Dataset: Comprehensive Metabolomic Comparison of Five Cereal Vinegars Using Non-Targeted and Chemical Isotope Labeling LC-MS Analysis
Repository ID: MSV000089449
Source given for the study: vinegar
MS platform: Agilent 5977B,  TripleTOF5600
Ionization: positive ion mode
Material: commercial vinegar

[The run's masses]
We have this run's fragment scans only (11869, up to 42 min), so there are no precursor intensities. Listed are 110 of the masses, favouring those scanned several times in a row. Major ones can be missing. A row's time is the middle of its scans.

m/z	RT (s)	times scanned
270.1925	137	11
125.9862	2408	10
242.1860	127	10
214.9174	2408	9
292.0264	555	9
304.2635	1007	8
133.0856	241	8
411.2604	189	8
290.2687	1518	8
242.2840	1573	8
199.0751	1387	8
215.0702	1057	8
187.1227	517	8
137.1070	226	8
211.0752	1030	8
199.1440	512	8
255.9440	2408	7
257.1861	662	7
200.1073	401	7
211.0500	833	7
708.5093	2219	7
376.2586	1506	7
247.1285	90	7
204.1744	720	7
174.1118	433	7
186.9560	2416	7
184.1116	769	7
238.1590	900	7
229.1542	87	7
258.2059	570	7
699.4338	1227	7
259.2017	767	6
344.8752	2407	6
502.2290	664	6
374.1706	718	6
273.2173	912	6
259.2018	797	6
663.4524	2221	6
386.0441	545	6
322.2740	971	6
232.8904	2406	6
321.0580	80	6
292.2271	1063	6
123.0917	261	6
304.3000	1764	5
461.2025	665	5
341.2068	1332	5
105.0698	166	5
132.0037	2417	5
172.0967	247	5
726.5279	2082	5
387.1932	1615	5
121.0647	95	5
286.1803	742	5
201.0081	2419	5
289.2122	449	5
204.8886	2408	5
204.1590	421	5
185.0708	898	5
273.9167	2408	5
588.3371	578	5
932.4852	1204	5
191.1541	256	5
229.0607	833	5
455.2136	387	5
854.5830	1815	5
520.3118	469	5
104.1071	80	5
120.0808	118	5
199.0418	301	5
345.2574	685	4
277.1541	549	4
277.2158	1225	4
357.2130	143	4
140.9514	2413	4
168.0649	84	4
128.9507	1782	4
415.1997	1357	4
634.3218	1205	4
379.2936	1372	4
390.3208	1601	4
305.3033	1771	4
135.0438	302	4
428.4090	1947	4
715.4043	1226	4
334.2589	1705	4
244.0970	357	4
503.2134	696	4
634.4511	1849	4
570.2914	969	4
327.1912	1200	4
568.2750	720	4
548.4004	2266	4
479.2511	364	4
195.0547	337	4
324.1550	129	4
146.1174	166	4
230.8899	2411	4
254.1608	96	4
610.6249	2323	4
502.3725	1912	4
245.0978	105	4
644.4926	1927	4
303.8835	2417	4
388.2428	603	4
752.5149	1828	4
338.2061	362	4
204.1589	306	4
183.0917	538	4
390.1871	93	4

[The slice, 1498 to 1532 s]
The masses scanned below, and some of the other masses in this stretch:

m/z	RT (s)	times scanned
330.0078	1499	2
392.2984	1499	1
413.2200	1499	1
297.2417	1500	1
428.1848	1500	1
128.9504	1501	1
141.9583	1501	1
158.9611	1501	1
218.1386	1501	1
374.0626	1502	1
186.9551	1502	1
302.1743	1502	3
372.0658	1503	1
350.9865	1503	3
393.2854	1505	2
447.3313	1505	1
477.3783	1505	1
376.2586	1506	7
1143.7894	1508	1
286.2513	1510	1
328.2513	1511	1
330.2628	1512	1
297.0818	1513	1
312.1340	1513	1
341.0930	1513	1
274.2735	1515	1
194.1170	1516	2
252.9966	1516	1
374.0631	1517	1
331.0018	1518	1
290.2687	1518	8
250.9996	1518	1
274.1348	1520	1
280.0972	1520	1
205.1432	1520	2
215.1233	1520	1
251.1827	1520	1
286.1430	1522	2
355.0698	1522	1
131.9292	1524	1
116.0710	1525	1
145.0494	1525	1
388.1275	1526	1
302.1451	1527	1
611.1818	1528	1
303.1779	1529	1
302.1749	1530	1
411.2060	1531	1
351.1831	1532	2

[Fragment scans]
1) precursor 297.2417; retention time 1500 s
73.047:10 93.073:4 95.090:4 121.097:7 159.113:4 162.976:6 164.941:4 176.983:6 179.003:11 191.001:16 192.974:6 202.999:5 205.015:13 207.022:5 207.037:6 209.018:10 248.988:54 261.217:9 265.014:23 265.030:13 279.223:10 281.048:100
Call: Reads as siloxane background ion. (p = 0.95)

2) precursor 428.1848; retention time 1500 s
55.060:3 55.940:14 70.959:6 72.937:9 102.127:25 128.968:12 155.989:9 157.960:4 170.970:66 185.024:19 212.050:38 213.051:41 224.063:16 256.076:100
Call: By mass alone: 102.127 C6H16N+. Ranked ion formulas (unconfirmed): C19H30N3O6S+ 0.10.

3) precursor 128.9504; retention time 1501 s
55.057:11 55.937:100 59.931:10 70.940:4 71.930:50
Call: Reads as inorganic or metal-containing ion. (p = 0.80)

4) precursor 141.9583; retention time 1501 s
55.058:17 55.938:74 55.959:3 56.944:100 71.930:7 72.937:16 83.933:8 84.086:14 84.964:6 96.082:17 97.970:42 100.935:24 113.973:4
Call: Reads as inorganic or metal-containing ion. (p = 0.80)

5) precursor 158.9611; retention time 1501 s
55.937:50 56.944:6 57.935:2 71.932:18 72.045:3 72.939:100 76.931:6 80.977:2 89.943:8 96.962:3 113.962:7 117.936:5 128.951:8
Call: Reads as inorganic or metal-containing ion. (p = 0.80)

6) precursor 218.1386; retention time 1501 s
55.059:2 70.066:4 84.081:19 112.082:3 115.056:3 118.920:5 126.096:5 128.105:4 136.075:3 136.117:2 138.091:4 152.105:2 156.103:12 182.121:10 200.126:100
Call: By mass alone: 156.103 C8H14NO2+, 84.081 C5H10N+. Often a marker: 84.081 (lysine or pipecolate immonium); isomers are possible.

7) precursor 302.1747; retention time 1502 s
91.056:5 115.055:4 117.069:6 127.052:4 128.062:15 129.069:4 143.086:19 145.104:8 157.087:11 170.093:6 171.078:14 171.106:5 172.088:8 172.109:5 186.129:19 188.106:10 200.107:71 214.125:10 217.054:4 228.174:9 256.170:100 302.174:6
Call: Likely formula C18H23NO3 ([M+H]+, ion C18H24NO3+). (p = 0.95).
Assigned peaks: 117.069 C9H9+; 143.086 C11H11+; 157.087 C8H13O3+; 186.129 C13H16N+; 188.106 C12H14NO+; 200.107 C13H14NO+; 228.174 C16H22N+ (C2H2O3 lost); 256.170 C17H22NO+ (CH2O2 lost); 302.174 C18H24NO3+ (precursor)

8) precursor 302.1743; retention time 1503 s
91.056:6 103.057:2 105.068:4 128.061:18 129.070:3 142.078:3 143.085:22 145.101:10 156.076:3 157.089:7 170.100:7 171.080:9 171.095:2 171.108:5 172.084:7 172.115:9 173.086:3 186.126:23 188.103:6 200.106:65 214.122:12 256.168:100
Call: Likely formula C18H23NO3 ([M+H]+, ion C18H24NO3+). (p = 0.94).
Assigned peaks: 143.085 C11H11+; 145.101 C11H13+; 171.080 C12H11O+; 200.106 C13H14NO+; 214.122 C14H16NO+ (C4H8O2 lost); 256.168 C17H22NO+ (CH2O2 lost)

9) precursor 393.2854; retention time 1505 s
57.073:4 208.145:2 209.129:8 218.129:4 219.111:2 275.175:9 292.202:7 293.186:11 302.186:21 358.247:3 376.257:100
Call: The ion is C21H37N4O3+. (p = 0.97).
Assigned peaks: 209.129 C11H17N2O2+; 218.129 C12H16N3O+; 275.175 C16H23N2O2+; 292.202 C16H26N3O2+; 293.186 C16H25N2O3+; 376.257 C21H34N3O3+ (NH3 lost)

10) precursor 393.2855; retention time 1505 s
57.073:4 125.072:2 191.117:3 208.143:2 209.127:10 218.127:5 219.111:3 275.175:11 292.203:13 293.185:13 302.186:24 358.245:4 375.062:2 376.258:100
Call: The ion is C21H37N4O3+. (p = 0.97).
Assigned peaks: 209.127 C11H17N2O2+; 275.175 C16H23N2O2+; 292.203 C16H26N3O2+; 293.185 C16H25N2O3+; 376.258 C21H34N3O3+ (NH3 lost)

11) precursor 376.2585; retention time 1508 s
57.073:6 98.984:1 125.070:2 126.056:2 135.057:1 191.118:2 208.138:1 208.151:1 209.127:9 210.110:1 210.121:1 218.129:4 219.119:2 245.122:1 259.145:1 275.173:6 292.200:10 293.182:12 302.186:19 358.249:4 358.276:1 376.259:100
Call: [M+H]+ of C21H33N3O3, probably CC(C)(C)C(=O)Nc1cc(NC(=O)C(C)(C)C)cc(NC(=O)C(C)(C)C)c1. This scan alone may not settle the call. (p = 0.70).
Assigned peaks: 125.070 C6H9N2O+; 126.056 C6H8NO2+; 191.118 C11H15N2O+; 218.129 C12H16N3O+; 292.200 C16H26N3O2+ (piece *Nc1cc(NC(=O)C(C)(C)C)cc(NC(=O)C(C)(C)C)c1); 302.186 C17H24N3O2+ (C4H10O lost); 358.249 C21H32N3O2+ (H2O lost); 376.259 C21H34N3O3+ (precursor)
Chance of each structure for C21H33N3O3 [M+H]+: CC(C)(C)C(=O)Nc1cc(NC(=O)C(C)(C)C)cc(NC(=O)C(C)(C)C)c1: 0.70; none of these: 0.30

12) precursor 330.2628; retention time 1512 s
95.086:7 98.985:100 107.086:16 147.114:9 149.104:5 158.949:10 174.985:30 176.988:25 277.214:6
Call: By mass alone: 107.086 C8H11+, 95.086 C7H11+.

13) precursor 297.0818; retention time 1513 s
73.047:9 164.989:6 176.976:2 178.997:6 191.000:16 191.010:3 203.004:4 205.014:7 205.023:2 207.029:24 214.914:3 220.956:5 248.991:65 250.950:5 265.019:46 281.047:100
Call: Reads as siloxane background ion. (p = 0.95)

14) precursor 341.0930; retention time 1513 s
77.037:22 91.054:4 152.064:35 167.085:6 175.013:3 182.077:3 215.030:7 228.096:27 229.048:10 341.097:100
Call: Ion formula probably C19H18O4P+. This scan alone may not settle the call.

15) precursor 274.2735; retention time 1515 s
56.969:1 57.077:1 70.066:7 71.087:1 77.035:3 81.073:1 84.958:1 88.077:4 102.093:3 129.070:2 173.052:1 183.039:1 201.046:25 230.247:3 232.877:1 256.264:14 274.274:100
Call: The ion is C16H36NO2+.

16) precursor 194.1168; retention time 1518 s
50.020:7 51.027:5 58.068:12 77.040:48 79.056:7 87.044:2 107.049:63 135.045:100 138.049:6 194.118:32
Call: The ion is C11H16NO2+. (p = 1.00).
Assigned peaks: 77.040 C6H5+; 107.049 C7H7O+ (C4H9NO lost); 135.045 C8H7O2+ (C3H9N lost); 194.118 C11H16NO2+ (precursor)

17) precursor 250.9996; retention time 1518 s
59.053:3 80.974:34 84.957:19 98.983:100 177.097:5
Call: Likely formula C6H13Cl2O4P ([M+H]+, ion C6H14Cl2O4P+). (p = 0.81).
Assigned peaks: 98.983 H4O4P+
Chance of each structure for C6H13Cl2O4P [M+H]+: Bis-(1-chloro-2-propyl) phosphate, CC(CCl)OP(=O)(O)OC(C)CCl: 0.51; bis(2-chloropropyl) hydrogen phosphate, CC(Cl)COP(=O)(O)OCC(C)Cl: 0.05; none of these: 0.44

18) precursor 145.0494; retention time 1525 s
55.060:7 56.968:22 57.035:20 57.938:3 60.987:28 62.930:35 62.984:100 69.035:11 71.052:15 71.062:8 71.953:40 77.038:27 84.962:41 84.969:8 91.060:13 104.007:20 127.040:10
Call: The ion is C6H9O4+. Much of the strong signal is not assigned to this ion.

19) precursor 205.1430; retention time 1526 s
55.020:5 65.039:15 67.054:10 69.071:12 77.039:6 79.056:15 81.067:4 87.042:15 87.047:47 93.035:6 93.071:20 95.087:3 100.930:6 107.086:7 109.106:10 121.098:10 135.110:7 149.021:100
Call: By mass alone: 69.071 C5H9+.

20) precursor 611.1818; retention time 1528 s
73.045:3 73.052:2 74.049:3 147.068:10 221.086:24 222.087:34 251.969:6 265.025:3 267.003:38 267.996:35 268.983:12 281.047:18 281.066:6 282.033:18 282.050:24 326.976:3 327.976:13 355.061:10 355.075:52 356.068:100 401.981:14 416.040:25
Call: Reads as siloxane background ion. This scan alone may not settle the call. (p = 0.93)

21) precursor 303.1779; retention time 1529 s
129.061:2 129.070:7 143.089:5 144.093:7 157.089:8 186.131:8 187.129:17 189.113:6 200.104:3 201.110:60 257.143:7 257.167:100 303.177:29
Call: The ion is C18H24NO3+. What was isolated is the M+1 isotope of that ion.

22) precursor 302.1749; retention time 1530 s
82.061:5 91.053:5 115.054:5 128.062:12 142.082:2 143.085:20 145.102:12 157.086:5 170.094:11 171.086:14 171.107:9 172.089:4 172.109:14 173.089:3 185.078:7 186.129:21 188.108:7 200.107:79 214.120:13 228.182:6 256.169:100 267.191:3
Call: Likely formula C18H23NO3 ([M+H]+, ion C18H24NO3+). (p = 0.94).
Assigned peaks: 91.053 C7H7+; 115.054 C9H7+; 143.085 C11H11+; 145.102 C11H13+; 157.086 C8H13O3+; 186.129 C13H16N+; 188.108 C12H14NO+; 200.107 C13H14NO+; 256.169 C17H22NO+ (CH2O2 lost)

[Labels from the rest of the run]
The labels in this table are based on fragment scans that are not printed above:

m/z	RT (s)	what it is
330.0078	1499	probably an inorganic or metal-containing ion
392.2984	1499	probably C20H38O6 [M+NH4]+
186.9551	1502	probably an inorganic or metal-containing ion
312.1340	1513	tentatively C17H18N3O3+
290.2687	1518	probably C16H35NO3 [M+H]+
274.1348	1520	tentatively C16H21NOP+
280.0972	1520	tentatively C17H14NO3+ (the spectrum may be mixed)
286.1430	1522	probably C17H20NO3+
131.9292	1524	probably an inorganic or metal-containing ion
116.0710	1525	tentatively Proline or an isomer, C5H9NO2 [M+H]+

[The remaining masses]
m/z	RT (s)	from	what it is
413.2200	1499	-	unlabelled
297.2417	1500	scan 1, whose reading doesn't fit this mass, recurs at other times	unlabelled (perhaps background, or a peak's tail)
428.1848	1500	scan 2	unlabelled
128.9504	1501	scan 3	probably an inorganic or metal-containing ion
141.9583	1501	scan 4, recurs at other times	probably an inorganic or metal-containing ion (perhaps background, or a peak's tail)
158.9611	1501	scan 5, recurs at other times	probably an inorganic or metal-containing ion (perhaps background, or a peak's tail)
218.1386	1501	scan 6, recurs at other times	unlabelled (perhaps background, or a peak's tail)
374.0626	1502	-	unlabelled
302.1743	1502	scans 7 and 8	probably C18H23NO3 [M+H]+
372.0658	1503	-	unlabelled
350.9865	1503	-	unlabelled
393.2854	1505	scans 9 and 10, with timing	probably [M+NH4]+ of the molecule that gives 376.2586 (C21H33N3O3), usually a lab contaminant
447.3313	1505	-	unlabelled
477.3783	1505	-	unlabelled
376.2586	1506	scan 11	likely CC(C)(C)C(=O)Nc1cc(NC(=O)C(C)(C)C)cc(NC(=O)C(C)(C)C)c1, C21H33N3O3 [M+H]+, usually a lab contaminant
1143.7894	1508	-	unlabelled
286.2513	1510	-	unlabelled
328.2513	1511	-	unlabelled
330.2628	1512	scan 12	unlabelled
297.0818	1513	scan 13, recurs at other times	probably a siloxane background ion (perhaps background, or a peak's tail)
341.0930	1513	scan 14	tentatively C19H18O4P+
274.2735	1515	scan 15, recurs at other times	probably C16H36NO2+ (perhaps background, or a peak's tail)
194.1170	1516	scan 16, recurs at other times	C11H16NO2+ (perhaps background, or a peak's tail)
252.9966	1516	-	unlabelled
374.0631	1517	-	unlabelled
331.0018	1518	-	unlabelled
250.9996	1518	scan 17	probably C6H13Cl2O4P [M+H]+
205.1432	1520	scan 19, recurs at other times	unlabelled (perhaps background, or a peak's tail)
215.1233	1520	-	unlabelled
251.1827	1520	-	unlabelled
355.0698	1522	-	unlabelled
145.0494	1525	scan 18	probably C6H9O4+ (the spectrum may be mixed)
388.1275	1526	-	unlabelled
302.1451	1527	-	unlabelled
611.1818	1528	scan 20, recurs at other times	probably a siloxane background ion (perhaps background, or a peak's tail)
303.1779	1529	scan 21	perhaps an isotope peak of C18H24NO3+
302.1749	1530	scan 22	probably C18H23NO3 [M+H]+
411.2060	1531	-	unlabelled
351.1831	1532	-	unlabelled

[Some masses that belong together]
- At 1506 s, 2 masses probably come from one molecule, likely CC(C)(C)C(=O)Nc1cc(NC(=O)C(C)(C)C)cc(NC(=O)C(C)(C)C)c1 (C21H33N3O3), usually a lab contaminant: 376.2586 [M+H]+ and 393.2854 [M+NH4]+.